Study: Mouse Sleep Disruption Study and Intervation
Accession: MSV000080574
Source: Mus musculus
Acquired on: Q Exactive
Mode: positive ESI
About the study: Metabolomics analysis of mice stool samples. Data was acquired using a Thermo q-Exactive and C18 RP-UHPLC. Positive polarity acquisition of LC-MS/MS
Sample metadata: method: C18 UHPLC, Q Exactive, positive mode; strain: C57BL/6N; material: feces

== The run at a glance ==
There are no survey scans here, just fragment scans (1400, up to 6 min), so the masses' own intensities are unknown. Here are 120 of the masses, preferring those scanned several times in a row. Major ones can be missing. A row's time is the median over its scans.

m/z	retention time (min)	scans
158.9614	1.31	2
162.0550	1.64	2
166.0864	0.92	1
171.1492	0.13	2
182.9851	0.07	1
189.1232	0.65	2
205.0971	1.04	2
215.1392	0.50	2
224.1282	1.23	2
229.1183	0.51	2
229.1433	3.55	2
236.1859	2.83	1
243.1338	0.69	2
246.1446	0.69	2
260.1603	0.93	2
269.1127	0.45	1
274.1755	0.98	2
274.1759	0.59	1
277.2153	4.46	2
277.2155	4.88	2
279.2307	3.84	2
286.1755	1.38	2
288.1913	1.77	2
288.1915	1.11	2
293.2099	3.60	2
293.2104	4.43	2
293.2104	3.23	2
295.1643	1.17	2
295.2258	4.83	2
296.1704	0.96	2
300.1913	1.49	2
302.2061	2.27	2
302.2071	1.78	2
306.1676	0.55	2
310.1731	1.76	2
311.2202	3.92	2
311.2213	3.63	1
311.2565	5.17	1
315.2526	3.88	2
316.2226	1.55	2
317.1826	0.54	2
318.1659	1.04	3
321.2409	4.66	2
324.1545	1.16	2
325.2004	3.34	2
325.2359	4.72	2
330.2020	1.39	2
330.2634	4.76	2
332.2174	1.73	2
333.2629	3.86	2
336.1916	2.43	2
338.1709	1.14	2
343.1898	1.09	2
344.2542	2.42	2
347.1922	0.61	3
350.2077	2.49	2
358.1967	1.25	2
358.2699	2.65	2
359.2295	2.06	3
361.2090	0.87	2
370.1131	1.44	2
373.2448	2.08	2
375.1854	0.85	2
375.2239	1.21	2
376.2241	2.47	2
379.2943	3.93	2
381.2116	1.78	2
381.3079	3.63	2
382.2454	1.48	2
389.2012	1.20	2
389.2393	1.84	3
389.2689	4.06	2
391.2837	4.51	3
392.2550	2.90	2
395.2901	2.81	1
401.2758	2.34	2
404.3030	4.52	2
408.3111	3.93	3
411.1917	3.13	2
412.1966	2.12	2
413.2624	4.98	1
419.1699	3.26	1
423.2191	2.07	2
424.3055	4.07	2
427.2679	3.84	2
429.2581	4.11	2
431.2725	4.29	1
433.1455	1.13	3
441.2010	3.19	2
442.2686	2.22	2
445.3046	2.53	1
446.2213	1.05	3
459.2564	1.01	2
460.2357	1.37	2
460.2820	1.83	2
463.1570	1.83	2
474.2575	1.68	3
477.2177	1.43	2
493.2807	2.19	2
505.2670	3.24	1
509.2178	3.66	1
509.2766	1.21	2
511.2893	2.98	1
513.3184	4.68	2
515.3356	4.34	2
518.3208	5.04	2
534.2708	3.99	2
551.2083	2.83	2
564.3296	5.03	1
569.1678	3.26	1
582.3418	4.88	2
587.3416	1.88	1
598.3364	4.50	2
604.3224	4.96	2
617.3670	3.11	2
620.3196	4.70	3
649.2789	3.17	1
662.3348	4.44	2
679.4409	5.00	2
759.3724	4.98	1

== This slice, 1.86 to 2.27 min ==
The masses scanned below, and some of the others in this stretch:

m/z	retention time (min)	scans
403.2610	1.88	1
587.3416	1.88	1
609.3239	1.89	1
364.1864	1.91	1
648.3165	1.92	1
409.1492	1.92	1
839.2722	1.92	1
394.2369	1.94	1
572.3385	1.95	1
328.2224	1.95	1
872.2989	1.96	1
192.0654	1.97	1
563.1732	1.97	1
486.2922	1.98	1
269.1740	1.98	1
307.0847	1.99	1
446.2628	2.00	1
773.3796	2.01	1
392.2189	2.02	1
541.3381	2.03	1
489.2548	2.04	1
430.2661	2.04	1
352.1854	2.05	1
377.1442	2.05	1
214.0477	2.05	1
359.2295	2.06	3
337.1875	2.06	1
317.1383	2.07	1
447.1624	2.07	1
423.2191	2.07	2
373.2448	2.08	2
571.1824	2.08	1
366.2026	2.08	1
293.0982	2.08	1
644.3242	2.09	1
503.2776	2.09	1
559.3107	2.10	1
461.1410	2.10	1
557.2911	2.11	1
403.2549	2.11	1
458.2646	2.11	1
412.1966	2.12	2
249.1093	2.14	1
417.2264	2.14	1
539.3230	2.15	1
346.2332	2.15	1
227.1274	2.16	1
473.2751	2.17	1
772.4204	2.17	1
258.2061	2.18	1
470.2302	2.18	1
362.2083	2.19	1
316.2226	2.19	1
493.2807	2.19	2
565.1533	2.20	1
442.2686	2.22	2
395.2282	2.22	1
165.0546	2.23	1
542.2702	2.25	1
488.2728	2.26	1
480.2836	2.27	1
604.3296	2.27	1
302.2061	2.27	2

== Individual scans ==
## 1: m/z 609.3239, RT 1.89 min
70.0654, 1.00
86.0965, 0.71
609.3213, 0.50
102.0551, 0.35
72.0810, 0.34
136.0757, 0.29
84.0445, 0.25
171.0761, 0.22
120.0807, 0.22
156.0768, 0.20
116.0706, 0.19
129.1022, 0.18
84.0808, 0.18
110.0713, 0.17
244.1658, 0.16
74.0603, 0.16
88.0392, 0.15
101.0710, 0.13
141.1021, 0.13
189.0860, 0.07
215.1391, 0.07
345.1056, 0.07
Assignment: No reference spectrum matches. No formula scored well. Low-mass fragments fit 120.0807 C8H10N+, 116.0706 C5H10NO2+, 102.0551 C4H8NO2+, 101.0710 C4H9N2O+, 88.0392 C3H6NO2+, 86.0965 C5H12N+, 84.0808 C5H10N+, 84.0445 C4H6NO+, 74.0603 C3H8NO+, 72.0810 C4H10N+, 70.0654 C4H8N+.

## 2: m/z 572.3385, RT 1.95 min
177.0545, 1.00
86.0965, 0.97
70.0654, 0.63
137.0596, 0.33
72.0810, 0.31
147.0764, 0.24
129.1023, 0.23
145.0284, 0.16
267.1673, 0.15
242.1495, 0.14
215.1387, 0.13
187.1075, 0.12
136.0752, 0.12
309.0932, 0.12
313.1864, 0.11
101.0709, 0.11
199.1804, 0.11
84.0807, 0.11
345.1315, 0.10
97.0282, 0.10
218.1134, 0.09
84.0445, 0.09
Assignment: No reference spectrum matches. No formula scored well. Low-mass fragments fit 101.0709 C4H9N2O+, 86.0965 C5H12N+, 84.0807 C5H10N+, 84.0445 C4H6NO+, 72.0810 C4H10N+, 70.0654 C4H8N+.

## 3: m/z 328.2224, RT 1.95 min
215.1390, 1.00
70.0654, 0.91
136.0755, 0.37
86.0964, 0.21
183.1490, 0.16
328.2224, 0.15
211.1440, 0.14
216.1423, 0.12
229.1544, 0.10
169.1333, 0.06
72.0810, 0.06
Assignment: Tentatively Ile-Pro-Val, CCC(C)C(N)C(=O)N1CCCC1C(=O)NC(C(=O)O)C(C)C or a related isomer (C16H29N3O4, [M+H]+).
Annotated peaks:
70.0654 C4H8N+
72.0810 C4H10N+
86.0964 C5H12N+
136.0755 C8H10NO+
169.1333 C9H17N2O+
183.1490 C10H19N2O+
211.1440 C11H19N2O2+
215.1390 C10H19N2O3+
229.1544 C11H21N2O3+
328.2224 precursor

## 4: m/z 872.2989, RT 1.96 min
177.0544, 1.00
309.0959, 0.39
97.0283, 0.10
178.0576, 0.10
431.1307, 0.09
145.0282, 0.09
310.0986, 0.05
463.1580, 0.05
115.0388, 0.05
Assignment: Likely formula C35H50O24 ([M+NH4]+, ion C35H54NO24+). Class: Cinnamic acids and derivatives.
Annotated peaks:
97.0283 C5H5O2+
115.0388 C5H7O3+
145.0282 C9H5O2+
177.0544 C10H9O3+
309.0959 C15H17O7+
463.1580 C23H27O10+

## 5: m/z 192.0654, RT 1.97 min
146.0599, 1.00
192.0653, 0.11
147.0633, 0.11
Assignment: Tentatively 5-hydroxyindole-3-acetic acid, O=C(O)Cc1c[nH]c2ccc(O)cc12 (C10H9NO3, [M+H]+). Class: Indoles and derivatives.
Ranked candidates for C10H9NO3 [M+H]+:
56% 5-hydroxyindole-3-acetic acid, O=C(O)Cc1c[nH]c2ccc(O)cc12
7% (2-oxo-2,3-dihydro-1H-indol-3-yl)acetic acid, O=C(O)CC1C(O)=Nc2ccccc21
37% other
Annotated peaks:
146.0599 C9H8NO+
192.0653 precursor

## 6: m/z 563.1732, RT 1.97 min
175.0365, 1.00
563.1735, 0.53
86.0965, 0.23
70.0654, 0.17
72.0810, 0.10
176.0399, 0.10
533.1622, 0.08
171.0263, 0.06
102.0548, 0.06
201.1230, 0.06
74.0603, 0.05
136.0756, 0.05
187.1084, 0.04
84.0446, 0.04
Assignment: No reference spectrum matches. No formula scored well. Low-mass fragments fit 102.0548 C4H8NO2+, 86.0965 C5H12N+, 74.0603 C3H8NO+, 72.0810 C4H10N+, 70.0654 C4H8N+.

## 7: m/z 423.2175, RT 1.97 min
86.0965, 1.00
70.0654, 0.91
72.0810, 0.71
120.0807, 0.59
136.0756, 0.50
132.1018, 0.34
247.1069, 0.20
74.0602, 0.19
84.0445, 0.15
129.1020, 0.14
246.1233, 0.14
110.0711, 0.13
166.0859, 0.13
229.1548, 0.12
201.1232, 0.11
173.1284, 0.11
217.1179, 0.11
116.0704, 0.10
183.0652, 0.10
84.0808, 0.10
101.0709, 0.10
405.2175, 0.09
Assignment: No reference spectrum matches. No formula scored well. Low-mass fragments fit 120.0807 C8H10N+, 116.0704 C5H10NO2+, 101.0709 C4H9N2O+, 86.0965 C5H12N+, 84.0808 C5H10N+, 84.0445 C4H6NO+, 74.0602 C3H8NO+, 72.0810 C4H10N+, 70.0654 C4H8N+.

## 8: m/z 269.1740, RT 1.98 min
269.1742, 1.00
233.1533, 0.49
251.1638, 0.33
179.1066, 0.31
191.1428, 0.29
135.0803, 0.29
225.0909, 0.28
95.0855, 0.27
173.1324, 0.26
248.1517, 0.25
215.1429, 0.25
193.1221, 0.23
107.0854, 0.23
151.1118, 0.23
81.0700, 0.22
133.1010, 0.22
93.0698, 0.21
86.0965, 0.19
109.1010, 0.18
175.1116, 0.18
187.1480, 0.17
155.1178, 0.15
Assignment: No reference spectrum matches. No formula scored well. Losses from the precursor: H2O to 251.1638, 2 H2O to 233.1533, 3 H2O to 215.1429. Low-mass fragments fit 133.1010 C10H13+, 109.1010 C8H13+, 107.0854 C8H11+, 95.0855 C7H11+, 93.0698 C7H9+, 86.0965 C5H12N+, 81.0700 C6H9+.

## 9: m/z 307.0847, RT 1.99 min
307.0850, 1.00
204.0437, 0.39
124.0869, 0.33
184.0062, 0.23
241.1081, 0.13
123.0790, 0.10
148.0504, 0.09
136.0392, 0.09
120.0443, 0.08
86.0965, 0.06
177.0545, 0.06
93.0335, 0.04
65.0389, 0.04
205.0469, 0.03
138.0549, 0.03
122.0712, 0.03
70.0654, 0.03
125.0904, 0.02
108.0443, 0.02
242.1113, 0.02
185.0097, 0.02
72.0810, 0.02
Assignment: [M+H]+ of C13H14N4O3S, probably Cc1cc(C)nc(NS(=O)(=O)c2ccc(NC=O)cc2)n1. Class: Benzene and substituted derivatives.
Ranked candidates for C13H14N4O3S [M+H]+:
72% Cc1cc(C)nc(NS(=O)(=O)c2ccc(NC=O)cc2)n1
28% other
Annotated peaks:
65.0389 C5H5+
70.0654 C4H8N+
72.0810 C4H10N+
93.0335 C6H5O+
108.0443 C6H6NO+
120.0443 C7H6NO+
122.0712 C6H8N3+
123.0790 C6H9N3+•
124.0869 C6H10N3+
136.0392 C7H6NO2+
138.0549 C7H8NO2+
148.0504 C7H6N3O+
177.0545 C10H9O3+
184.0062 C7H6NO3S+
204.0437 C6H10N3O3S+
241.1081 C13H13N4O+
307.0850 precursor

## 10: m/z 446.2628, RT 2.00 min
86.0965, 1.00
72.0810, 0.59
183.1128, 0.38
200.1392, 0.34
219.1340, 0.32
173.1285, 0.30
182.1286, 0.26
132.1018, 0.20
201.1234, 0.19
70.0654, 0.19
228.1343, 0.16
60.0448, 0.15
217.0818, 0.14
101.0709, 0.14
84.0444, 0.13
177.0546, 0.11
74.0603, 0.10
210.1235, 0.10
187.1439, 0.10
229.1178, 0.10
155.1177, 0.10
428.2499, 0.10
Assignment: Best ion formula, uncertain: C19H36N5O7+. This scan alone may not settle the call.
Annotated peaks:
60.0448 C2H6NO+
70.0654 C4H8N+
72.0810 C4H10N+
74.0603 C3H8NO+
84.0444 C4H6NO+
86.0965 C5H12N+
101.0709 C4H9N2O+
132.1018 C6H14NO2+
155.1177 C8H15N2O+
173.1285 C8H17N2O2+
177.0546 C10H9O3+
182.1286 C9H16N3O+
183.1128 C9H15N2O2+
187.1439 C9H19N2O2+
200.1392 C9H18N3O2+
201.1234 C9H17N2O3+
210.1235 C10H16N3O2+
217.0818 C8H13N2O5+
219.1340 C9H19N2O4+
228.1343 C10H18N3O3+
229.1178 C10H17N2O4+
428.2499 C19H34N5O6+

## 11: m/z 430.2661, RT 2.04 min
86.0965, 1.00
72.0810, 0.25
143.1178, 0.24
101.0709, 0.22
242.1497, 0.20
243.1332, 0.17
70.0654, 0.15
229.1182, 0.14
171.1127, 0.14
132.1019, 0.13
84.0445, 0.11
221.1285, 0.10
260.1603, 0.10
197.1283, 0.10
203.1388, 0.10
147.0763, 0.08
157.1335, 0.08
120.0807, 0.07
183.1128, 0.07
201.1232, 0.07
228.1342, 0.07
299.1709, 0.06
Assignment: Best ion formula, uncertain: C19H36N5O6+.
Annotated peaks:
70.0654 C4H8N+
72.0810 C4H10N+
84.0445 C4H6NO+
86.0965 C5H12N+
101.0709 C4H9N2O+
120.0807 C8H10N+
132.1019 C6H14NO2+
143.1178 C7H15N2O+
147.0763 C5H11N2O3+
157.1335 C8H17N2O+
171.1127 C8H15N2O2+
183.1128 C9H15N2O2+
197.1283 C10H17N2O2+
201.1232 C9H17N2O3+
203.1388 C9H19N2O3+
221.1285 C12H17N2O2+
228.1342 C10H18N3O3+
229.1182 C10H17N2O4+
242.1497 C11H20N3O3+
243.1332 C11H19N2O4+
260.1603 C11H22N3O4+
299.1709 C13H23N4O4+

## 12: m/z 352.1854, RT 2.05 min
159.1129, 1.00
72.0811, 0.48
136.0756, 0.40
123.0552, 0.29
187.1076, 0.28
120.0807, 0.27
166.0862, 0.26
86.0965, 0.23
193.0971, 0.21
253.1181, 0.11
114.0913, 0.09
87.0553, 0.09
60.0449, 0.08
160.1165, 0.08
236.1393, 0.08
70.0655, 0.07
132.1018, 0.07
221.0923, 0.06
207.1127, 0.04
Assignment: Tentatively Val-Ser-Phe, CC(C)C(N)C(=O)NC(CO)C(=O)NC(Cc1ccccc1)C(=O)O or a related isomer (C17H25N3O5, [M+H]+). Class: Polypeptides.
Annotated peaks:
60.0449 C2H6NO+
70.0655 C4H8N+
72.0811 C4H10N+
86.0965 C5H12N+
87.0553 C3H7N2O+
114.0913 C6H12NO+
120.0807 C8H10N+
123.0552 C6H7N2O+
132.1018 C6H14NO2+
136.0756 C8H10NO+
159.1129 C7H15N2O2+
166.0862 C9H12NO2+
187.1076 C8H15N2O3+
193.0971 C10H13N2O2+
207.1127 C11H15N2O2+
221.0923 C11H13N2O3+
236.1393 C12H18N3O2+
253.1181 C12H17N2O4+

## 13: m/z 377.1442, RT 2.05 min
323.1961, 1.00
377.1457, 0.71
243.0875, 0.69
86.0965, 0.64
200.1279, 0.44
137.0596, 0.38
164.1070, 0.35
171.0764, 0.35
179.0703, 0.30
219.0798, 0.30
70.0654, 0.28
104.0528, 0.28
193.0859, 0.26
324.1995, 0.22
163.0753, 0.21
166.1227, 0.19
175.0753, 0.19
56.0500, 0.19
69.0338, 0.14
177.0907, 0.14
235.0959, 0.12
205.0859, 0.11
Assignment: Best ion formula, uncertain: C17H21N4O6+. Class: Pteridines and derivatives.
Annotated peaks:
56.0500 C3H6N+
69.0338 C4H5O+
70.0654 C4H8N+
86.0965 C5H12N+
137.0596 C8H9O2+
163.0753 C10H11O2+
164.1070 C10H14NO+
166.1227 C10H16NO+
171.0764 C7H11N2O3+
175.0753 C11H11O2+
177.0907 C11H13O2+
179.0703 C10H11O3+
193.0859 C11H13O3+
205.0859 C12H13O3+
235.0959 C13H15O4+
377.1457 precursor

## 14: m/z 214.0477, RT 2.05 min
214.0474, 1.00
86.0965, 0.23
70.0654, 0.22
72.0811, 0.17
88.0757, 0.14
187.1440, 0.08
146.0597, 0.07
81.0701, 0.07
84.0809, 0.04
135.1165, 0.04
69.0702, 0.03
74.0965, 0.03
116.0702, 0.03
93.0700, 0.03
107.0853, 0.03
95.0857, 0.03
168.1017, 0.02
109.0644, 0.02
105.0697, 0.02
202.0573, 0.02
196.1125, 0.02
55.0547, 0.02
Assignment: Best ion formula, uncertain: C10H9NNaO3+.

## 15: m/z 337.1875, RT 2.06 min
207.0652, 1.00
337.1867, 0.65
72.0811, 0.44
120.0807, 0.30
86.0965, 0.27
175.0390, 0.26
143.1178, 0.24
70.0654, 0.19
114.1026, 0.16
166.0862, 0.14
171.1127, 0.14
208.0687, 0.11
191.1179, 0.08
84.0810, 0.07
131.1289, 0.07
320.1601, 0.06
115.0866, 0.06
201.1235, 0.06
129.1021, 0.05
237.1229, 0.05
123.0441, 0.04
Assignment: Likely Sinapoylagmatine, COc1cc(C=CC(=O)NCCCCN=C(N)N)cc(OC)c1O or a close isomer (C16H24N4O4, [M+H]+). Class: Cinnamic acids and derivatives.
Ranked candidates for C16H24N4O4 [M+H]+:
32% Sinapoylagmatine, COc1cc(C=CC(=O)NCCCCN=C(N)N)cc(OC)c1O
68% other
Annotated peaks:
70.0654 C4H8N+
72.0811 C4H10N+
84.0810 C5H10N+
86.0965 C5H12N+
114.1026 C5H12N3+
115.0866 C5H11N2O+
120.0807 C8H10N+
123.0441 C7H7O2+
129.1021 C6H13N2O+
131.1289 C5H15N4+
143.1178 C7H15N2O+
166.0862 C9H12NO2+
171.1127 C8H15N2O2+
175.0390 C10H7O3+
191.1179 C11H15N2O+
201.1235 C9H17N2O3+
207.0652 C11H11O4+
237.1229 C12H17N2O3+
320.1601 C16H22N3O4+
337.1867 precursor

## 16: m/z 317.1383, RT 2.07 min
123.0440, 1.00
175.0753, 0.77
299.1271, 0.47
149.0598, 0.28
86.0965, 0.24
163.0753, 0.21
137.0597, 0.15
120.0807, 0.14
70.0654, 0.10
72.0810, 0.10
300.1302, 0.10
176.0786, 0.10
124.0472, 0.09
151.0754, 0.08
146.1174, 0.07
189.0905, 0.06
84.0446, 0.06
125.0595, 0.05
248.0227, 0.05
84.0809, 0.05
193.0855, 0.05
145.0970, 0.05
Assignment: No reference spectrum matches. Candidate ion formulas, none certain: C12H22N4O4P+, score 0.10. Losses from the precursor: H2O to 299.1271. Low-mass fragments fit 120.0807 C8H10N+, 86.0965 C5H12N+, 84.0446 C4H6NO+, 72.0810 C4H10N+, 70.0654 C4H8N+.

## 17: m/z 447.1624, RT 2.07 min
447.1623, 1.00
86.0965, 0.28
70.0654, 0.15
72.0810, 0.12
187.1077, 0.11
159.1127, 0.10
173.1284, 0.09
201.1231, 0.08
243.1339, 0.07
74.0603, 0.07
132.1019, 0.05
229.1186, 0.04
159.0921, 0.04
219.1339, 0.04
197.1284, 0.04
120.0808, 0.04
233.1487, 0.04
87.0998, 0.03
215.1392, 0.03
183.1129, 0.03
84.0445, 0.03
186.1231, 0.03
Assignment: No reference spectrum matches. Candidate ion formulas, none certain: C18H27N2O11+, score 0.27. Low-mass fragments fit 120.0808 C8H10N+, 86.0965 C5H12N+, 84.0445 C4H6NO+, 74.0603 C3H8NO+, 72.0810 C4H10N+, 70.0654 C4H8N+.

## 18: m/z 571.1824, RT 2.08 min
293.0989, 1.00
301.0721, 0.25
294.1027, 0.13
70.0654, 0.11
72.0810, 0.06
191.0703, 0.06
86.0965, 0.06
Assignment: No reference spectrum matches. No formula scored well. Low-mass fragments fit 86.0965 C5H12N+, 72.0810 C4H10N+, 70.0654 C4H8N+.

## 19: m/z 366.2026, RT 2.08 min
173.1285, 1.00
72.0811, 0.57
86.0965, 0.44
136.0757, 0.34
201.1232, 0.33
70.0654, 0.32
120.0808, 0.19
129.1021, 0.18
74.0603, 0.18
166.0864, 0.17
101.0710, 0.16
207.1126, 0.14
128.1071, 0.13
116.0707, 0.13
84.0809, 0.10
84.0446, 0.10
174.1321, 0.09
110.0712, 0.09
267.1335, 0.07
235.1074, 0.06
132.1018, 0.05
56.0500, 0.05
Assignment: Tentatively Thr-Val-Phe, CC(C)C(NC(=O)C(N)C(C)O)C(=O)NC(Cc1ccccc1)C(=O)O or a related isomer (C18H27N3O5, [M+H]+). Class: Polypeptides.
Annotated peaks:
56.0500 C3H6N+
70.0654 C4H8N+
72.0811 C4H10N+
74.0603 C3H8NO+
84.0446 C4H6NO+
84.0809 C5H10N+
86.0965 C5H12N+
101.0710 C4H9N2O+
110.0712 C5H8N3+
116.0707 C5H10NO2+
120.0808 C8H10N+
128.1071 C7H14NO+
129.1021 C6H13N2O+
132.1018 C6H14NO2+
136.0757 C8H10NO+
166.0864 C9H12NO2+
173.1285 C8H17N2O2+
201.1232 C9H17N2O3+
207.1126 C11H15N2O2+
235.1074 C12H15N2O3+
267.1335 C13H19N2O4+

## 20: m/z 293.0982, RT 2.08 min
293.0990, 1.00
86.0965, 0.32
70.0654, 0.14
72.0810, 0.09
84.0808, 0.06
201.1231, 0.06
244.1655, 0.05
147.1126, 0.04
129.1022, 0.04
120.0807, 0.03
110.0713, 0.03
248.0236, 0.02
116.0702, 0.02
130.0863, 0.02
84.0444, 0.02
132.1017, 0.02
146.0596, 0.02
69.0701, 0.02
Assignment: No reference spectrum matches. Candidate ion formulas, none certain: C10H17N2O8+, score 0.26; C11H21N2O3S2+, score 0.10. Low-mass fragments fit 116.0702 C5H10NO2+, 86.0965 C5H12N+, 84.0808 C5H10N+, 84.0444 C4H6NO+, 72.0810 C4H10N+, 70.0654 C4H8N+, 69.0701 C5H9+.

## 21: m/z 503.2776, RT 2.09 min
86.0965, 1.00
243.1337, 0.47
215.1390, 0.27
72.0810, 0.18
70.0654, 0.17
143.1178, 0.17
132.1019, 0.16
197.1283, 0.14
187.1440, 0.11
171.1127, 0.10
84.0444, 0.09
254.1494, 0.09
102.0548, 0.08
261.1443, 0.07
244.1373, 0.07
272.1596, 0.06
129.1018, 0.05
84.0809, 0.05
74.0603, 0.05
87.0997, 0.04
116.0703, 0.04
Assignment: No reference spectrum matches. Candidate ion formulas, none certain: C24H43N2O7S+, score 0.09. Low-mass fragments fit 102.0548 C4H8NO2+, 86.0965 C5H12N+, 84.0444 C4H6NO+, 72.0810 C4H10N+, 70.0654 C4H8N+.

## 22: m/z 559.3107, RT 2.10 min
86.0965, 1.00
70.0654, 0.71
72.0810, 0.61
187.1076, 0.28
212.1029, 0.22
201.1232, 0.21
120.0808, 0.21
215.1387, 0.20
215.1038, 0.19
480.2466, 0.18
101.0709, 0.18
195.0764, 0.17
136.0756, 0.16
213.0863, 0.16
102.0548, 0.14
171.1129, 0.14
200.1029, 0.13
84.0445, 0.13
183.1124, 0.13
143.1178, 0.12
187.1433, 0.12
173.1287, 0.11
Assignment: Best ion formula, uncertain: C24H43N6O9+. This scan alone may not settle the call.
Annotated peaks:
70.0654 C4H8N+
72.0810 C4H10N+
84.0445 C4H6NO+
86.0965 C5H12N+
101.0709 C4H9N2O+
102.0548 C4H8NO2+
120.0808 C8H10N+
136.0756 C8H10NO+
143.1178 C7H15N2O+
171.1129 C8H15N2O2+
173.1287 C8H17N2O2+
183.1124 C9H15N2O2+
187.1076 C8H15N2O3+
187.1433 C9H19N2O2+
195.0764 C9H11N2O3+
200.1029 C8H14N3O3+
201.1232 C9H17N2O3+
212.1029 C9H14N3O3+
213.0863 C9H13N2O4+
215.1387 C10H19N2O3+
480.2466 C22H34N5O7+

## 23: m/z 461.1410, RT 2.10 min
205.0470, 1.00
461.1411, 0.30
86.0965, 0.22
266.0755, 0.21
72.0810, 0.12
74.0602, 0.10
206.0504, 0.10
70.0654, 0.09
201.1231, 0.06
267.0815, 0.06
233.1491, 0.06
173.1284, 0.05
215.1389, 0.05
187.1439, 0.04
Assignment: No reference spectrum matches. No formula scored well. Low-mass fragments fit 86.0965 C5H12N+, 74.0602 C3H8NO+, 72.0810 C4H10N+, 70.0654 C4H8N+.

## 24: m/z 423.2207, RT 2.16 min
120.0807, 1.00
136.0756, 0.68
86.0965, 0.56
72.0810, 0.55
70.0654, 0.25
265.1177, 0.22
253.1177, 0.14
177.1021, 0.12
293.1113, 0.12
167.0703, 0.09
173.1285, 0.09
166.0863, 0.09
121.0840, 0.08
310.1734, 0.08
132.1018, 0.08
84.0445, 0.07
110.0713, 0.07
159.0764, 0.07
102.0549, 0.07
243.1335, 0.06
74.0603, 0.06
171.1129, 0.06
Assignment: Likely formula C20H30N4O6 ([M+H]+, ion C20H31N4O6+).
Annotated peaks:
70.0654 C4H8N+
72.0810 C4H10N+
74.0603 C3H8NO+
84.0445 C4H6NO+
86.0965 C5H12N+
102.0549 C4H8NO2+
110.0713 C5H8N3+
120.0807 C8H10N+
132.1018 C6H14NO2+
136.0756 C8H10NO+
159.0764 C6H11N2O3+
166.0863 C9H12NO2+
167.0703 C9H11O3+
171.1129 C8H15N2O2+
173.1285 C8H17N2O2+
177.1021 C10H13N2O+
243.1335 C11H19N2O4+
253.1177 C12H17N2O4+
265.1177 C13H17N2O4+
293.1113 C14H17N2O5+

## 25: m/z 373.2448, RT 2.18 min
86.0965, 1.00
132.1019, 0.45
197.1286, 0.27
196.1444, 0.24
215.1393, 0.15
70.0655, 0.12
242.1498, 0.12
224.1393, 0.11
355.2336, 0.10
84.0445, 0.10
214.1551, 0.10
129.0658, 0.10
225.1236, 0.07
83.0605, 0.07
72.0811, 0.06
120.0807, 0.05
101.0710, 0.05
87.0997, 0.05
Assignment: Tentatively Gln-Leu-Ile, CCC(C)C(NC(=O)C(CC(C)C)NC(=O)C(N)CCC(N)=O)C(=O)O or a related isomer (C17H32N4O5, [M+H]+). Class: Carboxylic acids and derivatives.
Annotated peaks:
70.0655 C4H8N+
72.0811 C4H10N+
83.0605 C4H7N2+
84.0445 C4H6NO+
86.0965 C5H12N+
101.0710 C4H9N2O+
120.0807 C8H10N+
129.0658 C5H9N2O2+
132.1019 C6H14NO2+
196.1444 C10H18N3O+
197.1286 C10H17N2O2+
214.1551 C10H20N3O2+
215.1393 C10H19N2O3+
224.1393 C11H18N3O2+
225.1236 C11H17N2O3+
242.1498 C11H20N3O3+
355.2336 C17H31N4O4+

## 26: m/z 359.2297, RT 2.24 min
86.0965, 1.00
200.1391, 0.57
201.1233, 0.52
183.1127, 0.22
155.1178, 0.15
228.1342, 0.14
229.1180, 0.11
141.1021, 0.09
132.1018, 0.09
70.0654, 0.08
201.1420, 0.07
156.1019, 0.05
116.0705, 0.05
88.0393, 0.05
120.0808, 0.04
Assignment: Tentatively Asn-Leu-Ile, CCC(C)C(NC(=O)C(CC(C)C)NC(=O)C(N)CC(N)=O)C(=O)O or a related isomer (C16H30N4O5, [M+H]+). Class: Polypeptides.
Annotated peaks:
70.0654 C4H8N+
86.0965 C5H12N+
88.0393 C3H6NO2+
116.0705 C5H10NO2+
120.0808 C8H10N+
132.1018 C6H14NO2+
141.1021 C7H13N2O+
155.1178 C8H15N2O+
156.1019 C8H14NO2+
183.1127 C9H15N2O2+
200.1391 C9H18N3O2+
201.1233 C9H17N2O3+
228.1342 C10H18N3O3+
229.1180 C10H17N2O4+

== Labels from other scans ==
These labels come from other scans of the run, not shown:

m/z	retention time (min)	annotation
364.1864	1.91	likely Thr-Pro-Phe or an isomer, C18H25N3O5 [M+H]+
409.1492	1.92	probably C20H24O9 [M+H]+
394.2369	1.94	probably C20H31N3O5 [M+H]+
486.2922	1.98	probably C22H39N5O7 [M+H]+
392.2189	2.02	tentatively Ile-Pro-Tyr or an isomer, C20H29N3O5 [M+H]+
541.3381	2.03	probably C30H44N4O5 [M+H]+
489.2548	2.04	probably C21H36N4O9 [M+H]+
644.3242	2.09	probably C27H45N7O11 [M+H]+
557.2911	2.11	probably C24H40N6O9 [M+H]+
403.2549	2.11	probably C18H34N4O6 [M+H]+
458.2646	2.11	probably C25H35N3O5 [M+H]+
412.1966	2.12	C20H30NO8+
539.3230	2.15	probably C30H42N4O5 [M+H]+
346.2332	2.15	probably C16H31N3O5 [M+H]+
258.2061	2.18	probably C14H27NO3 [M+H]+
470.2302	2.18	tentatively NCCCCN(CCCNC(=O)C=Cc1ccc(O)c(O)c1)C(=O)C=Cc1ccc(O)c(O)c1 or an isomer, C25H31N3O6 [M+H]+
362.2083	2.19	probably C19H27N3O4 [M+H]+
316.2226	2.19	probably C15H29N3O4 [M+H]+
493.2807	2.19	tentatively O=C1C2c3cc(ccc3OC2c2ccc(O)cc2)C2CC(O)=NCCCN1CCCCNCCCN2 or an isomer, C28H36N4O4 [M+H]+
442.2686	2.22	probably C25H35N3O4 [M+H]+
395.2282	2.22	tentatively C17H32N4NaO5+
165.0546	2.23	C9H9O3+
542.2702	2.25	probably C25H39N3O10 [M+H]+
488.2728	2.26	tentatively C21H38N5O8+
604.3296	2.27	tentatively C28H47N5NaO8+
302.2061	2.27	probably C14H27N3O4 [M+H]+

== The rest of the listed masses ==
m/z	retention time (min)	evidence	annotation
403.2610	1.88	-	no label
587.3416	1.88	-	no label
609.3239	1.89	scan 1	no label
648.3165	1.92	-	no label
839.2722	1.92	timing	probably [2M+Na]+ of the molecule that gives 409.1492 (C20H24O9)
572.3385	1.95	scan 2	no label
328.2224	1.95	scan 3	tentatively Ile-Pro-Val or an isomer, C16H29N3O4 [M+H]+
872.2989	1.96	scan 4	probably C35H50O24 [M+NH4]+
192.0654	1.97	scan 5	tentatively 5-hydroxyindole-3-acetic acid, C10H9NO3 [M+H]+
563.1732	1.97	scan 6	no label
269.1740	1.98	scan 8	no label
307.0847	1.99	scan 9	likely Cc1cc(C)nc(NS(=O)(=O)c2ccc(NC=O)cc2)n1, C13H14N4O3S [M+H]+
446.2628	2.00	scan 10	tentatively C19H36N5O7+
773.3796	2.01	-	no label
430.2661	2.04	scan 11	tentatively C19H36N5O6+
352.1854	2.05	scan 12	tentatively Val-Ser-Phe or an isomer, C17H25N3O5 [M+H]+
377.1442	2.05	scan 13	tentatively C17H21N4O6+
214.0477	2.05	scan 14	tentatively C10H9NNaO3+
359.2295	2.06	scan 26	tentatively Asn-Leu-Ile or an isomer, C16H30N4O5 [M+H]+
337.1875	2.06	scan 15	likely Sinapoylagmatine or an isomer, C16H24N4O4 [M+H]+
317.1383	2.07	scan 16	no label
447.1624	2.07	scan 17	no label
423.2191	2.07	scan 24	probably C20H30N4O6 [M+H]+
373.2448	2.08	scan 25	tentatively Gln-Leu-Ile or an isomer, C17H32N4O5 [M+H]+
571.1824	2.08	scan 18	no label
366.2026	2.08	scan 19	tentatively Thr-Val-Phe or an isomer, C18H27N3O5 [M+H]+
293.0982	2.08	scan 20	no label
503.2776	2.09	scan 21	no label
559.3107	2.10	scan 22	tentatively C24H43N6O9+
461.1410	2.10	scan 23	no label
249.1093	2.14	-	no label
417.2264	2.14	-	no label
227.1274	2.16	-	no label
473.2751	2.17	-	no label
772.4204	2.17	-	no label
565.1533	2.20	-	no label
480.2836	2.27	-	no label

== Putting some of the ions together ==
- At 1.92 min, 2 masses probably come from one molecule, C20H24O9: 409.1492 [M+H]+ and 839.2722 [2M+Na]+.